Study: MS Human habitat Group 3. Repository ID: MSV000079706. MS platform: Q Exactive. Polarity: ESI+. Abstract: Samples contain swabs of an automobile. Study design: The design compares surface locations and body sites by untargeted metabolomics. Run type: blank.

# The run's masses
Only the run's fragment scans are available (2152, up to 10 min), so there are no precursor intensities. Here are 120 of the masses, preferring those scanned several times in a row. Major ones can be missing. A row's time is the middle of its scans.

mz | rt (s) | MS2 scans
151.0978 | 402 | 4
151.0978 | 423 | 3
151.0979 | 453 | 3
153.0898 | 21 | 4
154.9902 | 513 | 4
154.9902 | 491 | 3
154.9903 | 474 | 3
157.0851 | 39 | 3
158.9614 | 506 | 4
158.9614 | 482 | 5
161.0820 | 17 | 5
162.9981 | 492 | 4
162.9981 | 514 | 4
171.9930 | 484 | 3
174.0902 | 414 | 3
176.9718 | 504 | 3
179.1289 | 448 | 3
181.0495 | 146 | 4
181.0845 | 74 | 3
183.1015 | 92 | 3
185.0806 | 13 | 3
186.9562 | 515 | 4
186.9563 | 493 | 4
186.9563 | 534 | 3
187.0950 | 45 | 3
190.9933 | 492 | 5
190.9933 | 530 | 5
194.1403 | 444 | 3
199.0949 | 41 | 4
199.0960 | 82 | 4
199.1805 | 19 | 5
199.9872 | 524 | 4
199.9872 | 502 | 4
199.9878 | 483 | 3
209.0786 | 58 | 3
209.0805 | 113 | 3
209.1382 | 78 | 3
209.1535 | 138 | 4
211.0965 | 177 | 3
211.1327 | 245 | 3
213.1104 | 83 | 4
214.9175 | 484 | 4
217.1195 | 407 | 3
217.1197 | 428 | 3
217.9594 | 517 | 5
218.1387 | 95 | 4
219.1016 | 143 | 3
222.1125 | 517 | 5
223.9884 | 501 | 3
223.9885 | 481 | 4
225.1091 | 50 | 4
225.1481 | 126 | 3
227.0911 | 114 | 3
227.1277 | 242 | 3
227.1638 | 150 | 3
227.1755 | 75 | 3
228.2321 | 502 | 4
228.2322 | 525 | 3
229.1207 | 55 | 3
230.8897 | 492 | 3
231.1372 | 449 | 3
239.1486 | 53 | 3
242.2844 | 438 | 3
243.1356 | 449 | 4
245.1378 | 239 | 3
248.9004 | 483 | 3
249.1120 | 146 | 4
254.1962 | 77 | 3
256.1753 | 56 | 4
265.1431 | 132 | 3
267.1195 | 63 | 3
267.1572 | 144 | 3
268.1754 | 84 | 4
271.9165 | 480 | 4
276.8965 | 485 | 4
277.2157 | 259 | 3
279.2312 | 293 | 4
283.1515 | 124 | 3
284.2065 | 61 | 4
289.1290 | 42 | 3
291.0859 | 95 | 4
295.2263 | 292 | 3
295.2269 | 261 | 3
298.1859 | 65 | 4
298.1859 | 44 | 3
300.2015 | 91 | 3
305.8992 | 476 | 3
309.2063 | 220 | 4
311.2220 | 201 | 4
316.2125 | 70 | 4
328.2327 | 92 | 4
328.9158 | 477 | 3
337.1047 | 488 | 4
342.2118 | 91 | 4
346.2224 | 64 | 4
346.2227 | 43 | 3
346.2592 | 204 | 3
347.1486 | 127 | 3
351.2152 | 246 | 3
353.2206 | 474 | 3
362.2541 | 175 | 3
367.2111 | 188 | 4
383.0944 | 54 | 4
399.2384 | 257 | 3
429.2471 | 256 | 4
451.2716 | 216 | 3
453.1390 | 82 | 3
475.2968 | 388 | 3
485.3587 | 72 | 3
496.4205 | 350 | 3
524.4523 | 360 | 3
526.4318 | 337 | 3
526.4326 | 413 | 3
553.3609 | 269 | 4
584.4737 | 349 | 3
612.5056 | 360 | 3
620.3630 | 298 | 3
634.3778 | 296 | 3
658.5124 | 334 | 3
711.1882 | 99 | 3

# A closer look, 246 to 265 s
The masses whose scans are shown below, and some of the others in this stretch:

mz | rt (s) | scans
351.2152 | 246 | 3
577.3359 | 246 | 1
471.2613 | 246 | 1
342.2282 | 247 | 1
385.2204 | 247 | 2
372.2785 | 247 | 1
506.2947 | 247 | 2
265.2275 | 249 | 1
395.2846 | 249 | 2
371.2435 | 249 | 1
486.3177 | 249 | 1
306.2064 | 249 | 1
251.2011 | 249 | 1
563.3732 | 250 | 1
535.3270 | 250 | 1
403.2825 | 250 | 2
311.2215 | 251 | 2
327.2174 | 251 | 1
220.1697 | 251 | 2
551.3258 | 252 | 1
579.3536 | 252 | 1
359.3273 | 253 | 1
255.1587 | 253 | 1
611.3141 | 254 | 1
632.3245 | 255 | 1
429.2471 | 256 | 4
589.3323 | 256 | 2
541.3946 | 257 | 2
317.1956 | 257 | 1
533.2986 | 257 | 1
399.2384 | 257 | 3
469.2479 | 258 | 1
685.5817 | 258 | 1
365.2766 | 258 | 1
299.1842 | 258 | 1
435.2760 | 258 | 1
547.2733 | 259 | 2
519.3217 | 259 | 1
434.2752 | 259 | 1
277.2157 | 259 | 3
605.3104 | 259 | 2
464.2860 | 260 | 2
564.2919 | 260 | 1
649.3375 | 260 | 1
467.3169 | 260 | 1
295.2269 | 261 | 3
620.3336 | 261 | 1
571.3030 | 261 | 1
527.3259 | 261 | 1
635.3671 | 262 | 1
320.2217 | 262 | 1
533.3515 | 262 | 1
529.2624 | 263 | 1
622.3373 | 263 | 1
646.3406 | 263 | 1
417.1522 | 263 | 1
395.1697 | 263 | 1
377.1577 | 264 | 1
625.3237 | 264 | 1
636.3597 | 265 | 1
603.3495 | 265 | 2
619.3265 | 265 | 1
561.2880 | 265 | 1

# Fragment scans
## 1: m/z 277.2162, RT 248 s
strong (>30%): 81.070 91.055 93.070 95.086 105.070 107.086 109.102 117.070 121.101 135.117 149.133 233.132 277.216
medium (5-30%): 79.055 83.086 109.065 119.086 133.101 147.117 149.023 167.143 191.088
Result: Small ions: 149.133 C11H17+, 147.117 C11H15+, 135.117 C10H15+, 121.101 C9H13+, 119.086 C9H11+, 117.070 C9H9+, 109.102 C8H13+, 109.065 C7H9O+, 107.086 C8H11+, 105.070 C8H9+, 95.086 C7H11+, 93.070 C7H9+, 91.055 C7H7+, 83.086 C6H11+, 81.070 C6H9+, 79.055 C6H7+. Commonly read as 91.055 (benzyl or tropylium), though other structures fit. Formula: undetermined. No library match.

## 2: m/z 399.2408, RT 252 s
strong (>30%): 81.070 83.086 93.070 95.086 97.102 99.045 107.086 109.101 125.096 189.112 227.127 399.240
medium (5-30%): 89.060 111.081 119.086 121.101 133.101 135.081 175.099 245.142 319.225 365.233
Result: Small ions: 135.081 C9H11O+, 125.096 C8H13O+, 121.101 C9H13+, 119.086 C9H11+, 111.081 C7H11O+, 109.101 C8H13+, 107.086 C8H11+, 99.045 C5H7O2+, 97.102 C7H13+, 95.086 C7H11+, 93.070 C7H9+, 89.060 C4H9O2+, 83.086 C6H11+, 81.070 C6H9+. Commonly read as 89.060 (polyethylene glycol unit), though other structures fit. Tentative formulas, best first: C18H39O7S+, score 0.46. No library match.

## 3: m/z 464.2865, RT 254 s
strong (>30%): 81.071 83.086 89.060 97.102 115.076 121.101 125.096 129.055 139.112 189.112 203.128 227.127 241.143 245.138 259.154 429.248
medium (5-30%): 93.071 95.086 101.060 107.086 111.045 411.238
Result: Best ion formula, uncertain: C22H42NO9+.
Peaks: m/z 81.071 C6H9+ | m/z 83.086 C6H11+ | m/z 89.060 C4H9O2+ | m/z 93.071 C7H9+ | m/z 95.086 C7H11+ | m/z 97.102 C7H13+ | m/z 101.060 C5H9O2+ | m/z 107.086 C8H11+ | m/z 111.045 C6H7O2+ | m/z 115.076 C6H11O2+ | m/z 121.101 C9H13+ | m/z 125.096 C8H13O+ | m/z 129.055 C6H9O3+ | m/z 139.112 C9H15O+ | m/z 189.112 C9H17O4+ | m/z 203.128 C10H19O4+ | m/z 227.127 C12H19O4+ | m/z 241.143 C13H21O4+ | m/z 245.138 C12H21O5+ | m/z 259.154 C13H23O5+ | m/z 411.238 C22H35O7+ (loss of 2 H2O + NH3) | m/z 429.248 C22H37O8+ (loss of H2O + NH3)

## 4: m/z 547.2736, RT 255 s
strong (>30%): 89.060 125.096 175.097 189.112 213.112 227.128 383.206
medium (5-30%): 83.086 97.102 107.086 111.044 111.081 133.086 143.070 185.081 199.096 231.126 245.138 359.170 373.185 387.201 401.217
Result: Precursor loses C6H10O4 to 401.217. Tentative formulas, best first: C26H43O12+, score 0.57. Top candidate: [M+H]+ of C26H42O12. If C26H43O12+: peaks explained: 401.217 C20H33O8+, 387.201 C19H31O8+, 383.206 C20H31O7+, 373.185 C18H29O8+, 359.170 C17H27O8+, 245.138 C12H21O5+, 227.128 C12H19O4+, 213.112 C11H17O4+, 199.096 C10H15O4+, 189.112 C9H17O4+, 185.081 C9H13O4+, 175.097 C8H15O4+, 143.070 C7H11O3+, 125.096 C8H13O+, 111.081 C7H11O+, 111.044 C6H7O2+, 107.086 C8H11+, 97.102 C7H13+, 89.060 C4H9O2+, 83.086 C6H11+. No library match.

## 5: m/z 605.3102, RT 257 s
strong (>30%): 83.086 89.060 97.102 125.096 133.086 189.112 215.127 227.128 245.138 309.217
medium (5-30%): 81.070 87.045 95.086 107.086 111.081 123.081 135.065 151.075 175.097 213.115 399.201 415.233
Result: Small ions: 125.096 C8H13O+, 123.081 C8H11O+, 111.081 C7H11O+, 107.086 C8H11+, 97.102 C7H13+, 95.086 C7H11+, 89.060 C4H9O2+, 87.045 C4H7O2+, 83.086 C6H11+, 81.070 C6H9+. Commonly read as 89.060 (polyethylene glycol unit), though other structures fit. Formula: undetermined. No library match.

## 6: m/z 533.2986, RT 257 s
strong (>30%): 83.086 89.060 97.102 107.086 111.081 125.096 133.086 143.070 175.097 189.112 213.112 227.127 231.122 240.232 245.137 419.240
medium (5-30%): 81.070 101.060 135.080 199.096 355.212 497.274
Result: Small ions: 135.080 C9H11O+, 125.096 C8H13O+, 111.081 C7H11O+, 107.086 C8H11+, 101.060 C5H9O2+, 97.102 C7H13+, 89.060 C4H9O2+, 83.086 C6H11+, 81.070 C6H9+. Commonly read as 89.060 (polyethylene glycol unit), though other structures fit. Formula: undetermined. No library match.

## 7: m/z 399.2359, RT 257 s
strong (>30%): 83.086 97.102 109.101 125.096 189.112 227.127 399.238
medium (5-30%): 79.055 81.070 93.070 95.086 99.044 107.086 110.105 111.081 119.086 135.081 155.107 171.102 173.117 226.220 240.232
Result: C21H35O7+; most likely C21H34O7 as [M+H]+. No structure assigned.
Peaks: m/z 79.055 C6H7+ | m/z 81.070 C6H9+ | m/z 83.086 C6H11+ | m/z 93.070 C7H9+ | m/z 95.086 C7H11+ | m/z 97.102 C7H13+ | m/z 99.044 C5H7O2+ | m/z 107.086 C8H11+ | m/z 109.101 C8H13+ | m/z 111.081 C7H11O+ | m/z 119.086 C9H11+ | m/z 125.096 C8H13O+ | m/z 135.081 C9H11O+ | m/z 155.107 C9H15O2+ | m/z 171.102 C9H15O3+ | m/z 173.117 C9H17O3+ | m/z 189.112 C9H17O4+ | m/z 227.127 C12H19O4+ (loss of C9H16O3) | m/z 399.238 precursor

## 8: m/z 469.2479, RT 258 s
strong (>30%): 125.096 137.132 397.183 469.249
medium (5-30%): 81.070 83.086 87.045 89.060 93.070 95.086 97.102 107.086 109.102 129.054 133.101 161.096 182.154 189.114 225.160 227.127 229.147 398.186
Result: Small ions: 137.132 C10H17+, 125.096 C8H13O+, 109.102 C8H13+, 107.086 C8H11+, 97.102 C7H13+, 95.086 C7H11+, 93.070 C7H9+, 89.060 C4H9O2+, 87.045 C4H7O2+, 83.086 C6H11+, 81.070 C6H9+. Commonly read as 89.060 (polyethylene glycol unit), though other structures fit. Tentative formulas, best first: C30H33N2O3+, score 0.41. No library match.

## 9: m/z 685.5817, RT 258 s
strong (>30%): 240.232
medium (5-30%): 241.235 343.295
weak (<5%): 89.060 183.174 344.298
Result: Ion formula C38H77N4O6+; adduct and structure open.
Peaks: m/z 240.232 C15H30NO+ | m/z 343.295 C19H39N2O3+

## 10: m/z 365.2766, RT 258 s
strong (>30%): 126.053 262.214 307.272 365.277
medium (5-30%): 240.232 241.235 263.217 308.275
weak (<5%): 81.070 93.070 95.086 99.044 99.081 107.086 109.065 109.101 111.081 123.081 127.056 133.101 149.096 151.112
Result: [M+Na]+ of C19H38N2O3; probably Lauramidopropyl betaine, CCCCCCCCCCCC(=O)NCCC[N+](C)(C)CC(=O)[O-] or a near isomer.
Peaks: m/z 93.070 C7H9+ | m/z 95.086 C7H11+ | m/z 99.044 C5H7O2+ | m/z 99.081 C6H11O+ | m/z 107.086 C8H11+ | m/z 109.065 C7H9O+ | m/z 109.101 C8H13+ | m/z 111.081 C7H11O+ | m/z 126.053 C4H9NNaO2+ | m/z 240.232 C15H30NO+ (loss of C4H8NNaO2) | m/z 262.214 C15H29NNaO+ (loss of C4H9NO2) | m/z 307.272 C17H36N2NaO+ (loss of C2H2O2) | m/z 365.277 precursor

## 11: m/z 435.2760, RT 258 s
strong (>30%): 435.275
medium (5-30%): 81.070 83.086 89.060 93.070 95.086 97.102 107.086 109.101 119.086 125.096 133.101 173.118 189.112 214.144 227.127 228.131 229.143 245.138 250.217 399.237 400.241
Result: Best ion formula, uncertain: C21H40NO8+. What was isolated is the M+1 isotope of that ion.

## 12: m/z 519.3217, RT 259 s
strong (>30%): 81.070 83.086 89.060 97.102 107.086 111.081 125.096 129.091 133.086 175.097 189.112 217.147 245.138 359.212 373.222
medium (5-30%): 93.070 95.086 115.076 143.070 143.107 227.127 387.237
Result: Small ions: 143.107 C8H15O2+, 129.091 C7H13O2+, 125.096 C8H13O+, 115.076 C6H11O2+, 111.081 C7H11O+, 107.086 C8H11+, 97.102 C7H13+, 95.086 C7H11+, 93.070 C7H9+, 89.060 C4H9O2+, 83.086 C6H11+, 81.070 C6H9+. Commonly read as 89.060 (polyethylene glycol unit), though other structures fit. Tentative formulas, best first: C24H47N4O6S+, score 0.15. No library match.

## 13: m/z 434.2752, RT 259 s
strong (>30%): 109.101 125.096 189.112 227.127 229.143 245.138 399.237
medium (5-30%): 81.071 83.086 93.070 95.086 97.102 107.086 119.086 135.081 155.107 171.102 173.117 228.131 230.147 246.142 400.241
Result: C21H40NO8+; most likely C21H36O8 as [M+NH4]+. No structure assigned.
Peaks: m/z 81.071 C6H9+ | m/z 83.086 C6H11+ | m/z 93.070 C7H9+ | m/z 95.086 C7H11+ | m/z 97.102 C7H13+ | m/z 107.086 C8H11+ | m/z 109.101 C8H13+ | m/z 119.086 C9H11+ | m/z 125.096 C8H13O+ | m/z 135.081 C9H11O+ | m/z 155.107 C9H15O2+ | m/z 171.102 C9H15O3+ | m/z 173.117 C9H17O3+ | m/z 189.112 C9H17O4+ | m/z 227.127 C12H19O4+ | m/z 229.143 C12H21O4+ | m/z 245.138 C12H21O5+ (loss of C9H19NO3) | m/z 399.237 C21H35O7+ (loss of H2O + NH3)

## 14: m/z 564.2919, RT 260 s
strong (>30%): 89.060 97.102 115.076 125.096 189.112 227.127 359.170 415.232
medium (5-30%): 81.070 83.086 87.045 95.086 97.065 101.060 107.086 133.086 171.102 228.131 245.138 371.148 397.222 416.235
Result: Small ions: 171.102 C9H15O3+, 125.096 C8H13O+, 115.076 C6H11O2+, 107.086 C8H11+, 101.060 C5H9O2+, 97.102 C7H13+, 97.065 C6H9O+, 95.086 C7H11+, 89.060 C4H9O2+, 87.045 C4H7O2+, 83.086 C6H11+, 81.070 C6H9+. Commonly read as 89.060 (polyethylene glycol unit), though other structures fit. Tentative formulas, best first: C28H42N3O9+, score 0.32. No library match.

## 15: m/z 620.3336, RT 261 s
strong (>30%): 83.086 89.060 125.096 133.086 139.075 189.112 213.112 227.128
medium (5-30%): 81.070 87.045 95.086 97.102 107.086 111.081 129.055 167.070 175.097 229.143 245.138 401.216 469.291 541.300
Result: Small ions: 129.055 C6H9O3+, 125.096 C8H13O+, 111.081 C7H11O+, 107.086 C8H11+, 97.102 C7H13+, 95.086 C7H11+, 89.060 C4H9O2+, 87.045 C4H7O2+, 83.086 C6H11+, 81.070 C6H9+. Commonly read as 89.060 (polyethylene glycol unit), though other structures fit. Tentative formulas, best first: C33H51NO8P+, score 0.22. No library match.

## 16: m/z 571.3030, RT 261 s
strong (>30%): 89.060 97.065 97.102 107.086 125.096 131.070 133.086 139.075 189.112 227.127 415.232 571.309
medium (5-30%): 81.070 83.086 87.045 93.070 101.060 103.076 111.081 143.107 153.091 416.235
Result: Small ions: 143.107 C8H15O2+, 131.070 C6H11O3+, 125.096 C8H13O+, 111.081 C7H11O+, 107.086 C8H11+, 103.076 C5H11O2+, 101.060 C5H9O2+, 97.102 C7H13+, 97.065 C6H9O+, 93.070 C7H9+, 89.060 C4H9O2+, 87.045 C4H7O2+, 83.086 C6H11+, 81.070 C6H9+. Commonly read as 89.060 (polyethylene glycol unit), though other structures fit. Tentative formulas, best first: C29H48O9P+, score 0.32. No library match.

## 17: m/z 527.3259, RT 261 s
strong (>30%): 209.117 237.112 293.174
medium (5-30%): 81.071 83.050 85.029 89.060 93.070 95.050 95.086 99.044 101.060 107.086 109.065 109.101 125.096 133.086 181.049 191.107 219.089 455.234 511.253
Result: Small ions: 125.096 C8H13O+, 109.101 C8H13+, 109.065 C7H9O+, 107.086 C8H11+, 101.060 C5H9O2+, 99.044 C5H7O2+, 95.086 C7H11+, 95.050 C6H7O+, 93.070 C7H9+, 89.060 C4H9O2+, 85.029 C4H5O2+, 83.050 C5H7O+, 81.071 C6H9+. Commonly read as 89.060 (polyethylene glycol unit), though other structures fit. Formula: undetermined. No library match.

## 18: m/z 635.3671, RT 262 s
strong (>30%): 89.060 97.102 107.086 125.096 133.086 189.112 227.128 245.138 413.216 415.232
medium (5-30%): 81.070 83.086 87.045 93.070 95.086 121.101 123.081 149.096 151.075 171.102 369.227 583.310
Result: Small ions: 171.102 C9H15O3+, 149.096 C10H13O+, 125.096 C8H13O+, 123.081 C8H11O+, 121.101 C9H13+, 107.086 C8H11+, 97.102 C7H13+, 95.086 C7H11+, 93.070 C7H9+, 89.060 C4H9O2+, 87.045 C4H7O2+, 83.086 C6H11+, 81.070 C6H9+. Commonly read as 89.060 (polyethylene glycol unit), though other structures fit. Formula: undetermined. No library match.

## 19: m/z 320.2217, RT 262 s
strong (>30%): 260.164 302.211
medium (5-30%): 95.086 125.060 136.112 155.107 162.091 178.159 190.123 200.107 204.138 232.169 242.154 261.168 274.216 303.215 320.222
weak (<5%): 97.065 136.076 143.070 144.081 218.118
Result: C19H30NO3+; most likely C19H29NO3 as [M+H]+. No structure assigned.
Peaks: m/z 95.086 C7H11+ | m/z 125.060 C7H9O2+ (loss of C12H21NO) | m/z 136.076 C8H10NO+ (loss of C11H20O2) | m/z 136.112 C9H14N+ (loss of C10H16O3) | m/z 143.070 C7H11O3+ (loss of C12H19N) | m/z 155.107 C9H15O2+ (loss of C10H15NO) | m/z 162.091 C10H12NO+ (loss of C9H18O2) | m/z 178.159 C12H20N+ (loss of C7H10O3) | m/z 190.123 C12H16NO+ (loss of C7H14O2) | m/z 204.138 C13H18NO+ (loss of C6H12O2) | m/z 218.118 C13H16NO2+ (loss of C6H14O) | m/z 232.169 C15H22NO+ (loss of C4H8O2) | m/z 242.154 C16H20NO+ | m/z 260.164 C16H22NO2+ (loss of C3H8O) | m/z 274.216 C18H28NO+ (loss of CH2O2) | m/z 302.211 C19H28NO2+ (loss of H2O) | m/z 320.222 precursor

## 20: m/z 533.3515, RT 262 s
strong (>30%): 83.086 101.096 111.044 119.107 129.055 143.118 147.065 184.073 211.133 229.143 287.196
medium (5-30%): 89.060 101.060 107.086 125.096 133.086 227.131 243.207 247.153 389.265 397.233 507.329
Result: Small ions: 143.118 C7H15N2O+, 129.055 C6H9O3+, 125.096 C8H13O+, 119.107 C6H15O2+, 111.044 C6H7O2+, 107.086 C8H11+, 101.096 C6H13O+, 101.060 C5H9O2+, 89.060 C4H9O2+, 83.086 C6H11+. Commonly read as 89.060 (polyethylene glycol unit), though other structures fit. Formula: undetermined. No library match.

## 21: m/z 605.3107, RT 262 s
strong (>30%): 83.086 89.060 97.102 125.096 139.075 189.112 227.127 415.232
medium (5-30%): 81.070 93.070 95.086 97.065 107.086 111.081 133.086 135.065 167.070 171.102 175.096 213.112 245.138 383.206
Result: Tentative formulas, best first: C36H45O8+, score 0.69. Top candidate: [M+H]+ of C36H44O8. If C36H45O8+: assigned product ions: 415.232 C21H35O8+, 383.206 C20H31O7+, 227.127 C12H19O4+, 213.112 C11H17O4+, 189.112 C9H17O4+, 175.096 C8H15O4+, 171.102 C9H15O3+, 167.070 C9H11O3+, 139.075 C8H11O2+, 135.065 C5H11O4+, 125.096 C8H13O+, 111.081 C7H11O+, 107.086 C8H11+, 97.102 C7H13+, 97.065 C6H9O+, 95.086 C7H11+, 93.070 C7H9+, 83.086 C6H11+, 81.070 C6H9+. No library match.

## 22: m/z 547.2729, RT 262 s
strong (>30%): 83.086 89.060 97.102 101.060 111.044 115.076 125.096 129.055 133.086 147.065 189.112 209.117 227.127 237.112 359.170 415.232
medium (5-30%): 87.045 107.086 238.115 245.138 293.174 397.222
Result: Best ion formula, uncertain: C26H43O12+. This ion alone may not settle the call.
Peaks: m/z 83.086 C6H11+ | m/z 87.045 C4H7O2+ | m/z 89.060 C4H9O2+ | m/z 97.102 C7H13+ | m/z 101.060 C5H9O2+ | m/z 107.086 C8H11+ | m/z 111.044 C6H7O2+ | m/z 115.076 C6H11O2+ | m/z 125.096 C8H13O+ | m/z 129.055 C6H9O3+ | m/z 147.065 C6H11O4+ | m/z 189.112 C9H17O4+ | m/z 209.117 C12H17O3+ | m/z 227.127 C12H19O4+ | m/z 237.112 C13H17O4+ | m/z 245.138 C12H21O5+ | m/z 293.174 C17H25O4+ | m/z 359.170 C17H27O8+ (loss of C9H16O4) | m/z 397.222 C21H33O7+ (loss of C5H10O5) | m/z 415.232 C21H35O8+ (loss of C5H8O4)

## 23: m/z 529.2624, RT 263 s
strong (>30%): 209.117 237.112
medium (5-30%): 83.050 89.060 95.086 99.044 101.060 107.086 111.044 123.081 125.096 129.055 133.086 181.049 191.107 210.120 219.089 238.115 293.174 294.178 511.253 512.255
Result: Best ion formula, uncertain: C26H41O11+.
Peaks: m/z 83.050 C5H7O+ | m/z 89.060 C4H9O2+ | m/z 95.086 C7H11+ | m/z 99.044 C5H7O2+ | m/z 101.060 C5H9O2+ | m/z 107.086 C8H11+ | m/z 111.044 C6H7O2+ | m/z 123.081 C8H11O+ | m/z 125.096 C8H13O+ | m/z 129.055 C6H9O3+ | m/z 181.049 C9H9O4+ | m/z 191.107 C12H15O2+ | m/z 209.117 C12H17O3+ | m/z 237.112 C13H17O4+ | m/z 293.174 C17H25O4+ | m/z 511.253 C26H39O10+ (loss of H2O)

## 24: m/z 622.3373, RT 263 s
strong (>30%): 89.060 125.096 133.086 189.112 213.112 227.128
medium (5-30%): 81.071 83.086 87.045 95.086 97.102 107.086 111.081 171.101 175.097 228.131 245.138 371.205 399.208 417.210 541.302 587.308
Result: Small ions: 125.096 C8H13O+, 111.081 C7H11O+, 107.086 C8H11+, 97.102 C7H13+, 95.086 C7H11+, 89.060 C4H9O2+, 87.045 C4H7O2+, 83.086 C6H11+, 81.071 C6H9+. Commonly read as 89.060 (polyethylene glycol unit), though other structures fit. Formula: undetermined. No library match.

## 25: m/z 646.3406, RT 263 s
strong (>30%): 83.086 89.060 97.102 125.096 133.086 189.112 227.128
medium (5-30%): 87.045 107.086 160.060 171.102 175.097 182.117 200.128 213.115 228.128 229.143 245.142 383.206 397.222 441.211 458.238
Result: Small ions: 125.096 C8H13O+, 107.086 C8H11+, 97.102 C7H13+, 89.060 C4H9O2+, 87.045 C4H7O2+, 83.086 C6H11+. Commonly read as 89.060 (polyethylene glycol unit), though other structures fit. Tentative formulas, best first: C31H52NO13+, score 0.16. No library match.

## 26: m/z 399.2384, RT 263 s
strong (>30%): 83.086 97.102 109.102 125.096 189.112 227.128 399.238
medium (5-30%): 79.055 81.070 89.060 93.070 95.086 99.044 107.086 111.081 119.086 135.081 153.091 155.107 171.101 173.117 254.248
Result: Appears at about the same time as scan 13, and together they fit one molecule, C21H36O8, as [M+NH4]+ there and [M+H-H2O]+ here. So this ion is probably C21H35O7+.
Peaks: m/z 79.055 C6H7+ | m/z 81.070 C6H9+ | m/z 83.086 C6H11+ | m/z 89.060 C4H9O2+ | m/z 93.070 C7H9+ | m/z 95.086 C7H11+ | m/z 97.102 C7H13+ | m/z 99.044 C5H7O2+ | m/z 107.086 C8H11+ | m/z 109.102 C8H13+ | m/z 111.081 C7H11O+ | m/z 119.086 C9H11+ | m/z 125.096 C8H13O+ | m/z 135.081 C9H11O+ | m/z 153.091 C9H13O2+ | m/z 155.107 C9H15O2+ | m/z 171.101 C9H15O3+ | m/z 173.117 C9H17O3+ | m/z 189.112 C9H17O4+ | m/z 227.128 C12H19O4+ (loss of C9H16O3) | m/z 399.238 precursor

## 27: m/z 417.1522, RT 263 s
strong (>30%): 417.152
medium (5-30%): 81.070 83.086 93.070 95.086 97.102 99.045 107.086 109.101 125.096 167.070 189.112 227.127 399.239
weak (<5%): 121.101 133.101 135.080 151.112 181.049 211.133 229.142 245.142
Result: C20H26NaO8+; most likely C20H26O8 as [M+Na]+. No structure assigned. This ion alone may not settle the call.
Peaks: m/z 81.070 C6H9+ | m/z 83.086 C6H11+ | m/z 93.070 C7H9+ | m/z 95.086 C7H11+ | m/z 97.102 C7H13+ | m/z 99.045 C5H7O2+ | m/z 107.086 C8H11+ | m/z 109.101 C8H13+ | m/z 121.101 C9H13+ | m/z 125.096 C8H13O+ | m/z 135.080 C9H11O+ | m/z 151.112 C10H15O+ | m/z 167.070 C9H11O3+ | m/z 181.049 C9H9O4+ | m/z 189.112 C9H17O4+ | m/z 211.133 C12H19O3+ | m/z 227.127 C12H19O4+ (loss of C8H7NaO4) | m/z 417.152 precursor

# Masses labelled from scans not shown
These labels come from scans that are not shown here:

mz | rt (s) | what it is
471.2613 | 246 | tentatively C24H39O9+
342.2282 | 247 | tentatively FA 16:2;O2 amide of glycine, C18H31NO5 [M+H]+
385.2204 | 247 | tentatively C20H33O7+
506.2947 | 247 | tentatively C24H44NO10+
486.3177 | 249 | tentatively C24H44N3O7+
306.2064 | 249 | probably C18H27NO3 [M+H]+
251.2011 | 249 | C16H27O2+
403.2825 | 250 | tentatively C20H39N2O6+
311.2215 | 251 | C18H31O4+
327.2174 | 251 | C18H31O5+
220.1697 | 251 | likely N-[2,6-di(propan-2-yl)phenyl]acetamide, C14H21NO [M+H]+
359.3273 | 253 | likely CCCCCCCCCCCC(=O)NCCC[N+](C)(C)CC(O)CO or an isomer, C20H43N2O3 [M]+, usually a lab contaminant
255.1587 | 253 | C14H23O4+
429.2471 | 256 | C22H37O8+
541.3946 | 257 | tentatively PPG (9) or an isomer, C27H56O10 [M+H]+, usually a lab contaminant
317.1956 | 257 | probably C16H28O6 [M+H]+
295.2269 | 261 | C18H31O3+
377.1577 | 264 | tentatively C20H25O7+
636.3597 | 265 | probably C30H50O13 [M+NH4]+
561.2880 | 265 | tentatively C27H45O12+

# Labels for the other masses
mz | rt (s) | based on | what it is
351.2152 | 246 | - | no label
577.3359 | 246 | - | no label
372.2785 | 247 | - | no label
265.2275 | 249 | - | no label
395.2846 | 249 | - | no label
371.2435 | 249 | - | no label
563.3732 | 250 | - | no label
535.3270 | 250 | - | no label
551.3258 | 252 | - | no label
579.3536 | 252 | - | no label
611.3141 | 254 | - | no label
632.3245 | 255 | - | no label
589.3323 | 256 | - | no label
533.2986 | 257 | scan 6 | no label
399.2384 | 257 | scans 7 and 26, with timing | probably [M+H-H2O]+ of the molecule that gives 434.2752 (C21H36O8)
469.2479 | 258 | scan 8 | no label
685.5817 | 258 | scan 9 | C38H77N4O6+
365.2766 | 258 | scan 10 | likely Lauramidopropyl betaine or an isomer, C19H38N2O3 [M+Na]+, usually a lab contaminant
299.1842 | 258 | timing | probably [M+H-H2O]+ of the molecule that gives 317.1956 (C16H28O6)
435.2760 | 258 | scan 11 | perhaps an isotope peak of C21H40NO8+
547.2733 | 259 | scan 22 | tentatively C26H43O12+
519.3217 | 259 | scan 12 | no label
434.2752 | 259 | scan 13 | probably C21H36O8 [M+NH4]+
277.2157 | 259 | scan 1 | no label
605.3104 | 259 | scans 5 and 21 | no label
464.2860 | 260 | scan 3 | tentatively C22H42NO9+
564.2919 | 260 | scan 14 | no label
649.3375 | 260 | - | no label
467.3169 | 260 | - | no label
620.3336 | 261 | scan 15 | no label
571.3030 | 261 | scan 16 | no label
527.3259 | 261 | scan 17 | no label
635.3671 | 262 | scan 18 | no label
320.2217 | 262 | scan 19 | probably C19H29NO3 [M+H]+
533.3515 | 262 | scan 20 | no label
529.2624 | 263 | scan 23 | tentatively C26H41O11+
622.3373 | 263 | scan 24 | no label
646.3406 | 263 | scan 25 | no label
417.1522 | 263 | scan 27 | probably C20H26O8 [M+Na]+
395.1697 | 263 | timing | probably [M+H]+ of the molecule that gives 417.1522 (C20H26O8)
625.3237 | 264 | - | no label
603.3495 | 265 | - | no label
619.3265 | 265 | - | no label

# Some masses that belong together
- At 257 s, 2 masses probably come from one molecule, C16H28O6: 317.1956 [M+H]+ and 299.1842 [M+H-H2O]+.
- At 259 s, 2 masses probably come from one molecule, C21H36O8: 434.2752 [M+NH4]+ and 399.2384 [M+H-H2O]+.
- At 263 s, 2 masses probably come from one molecule, C20H26O8: 417.1522 [M+Na]+ and 395.1697 [M+H]+.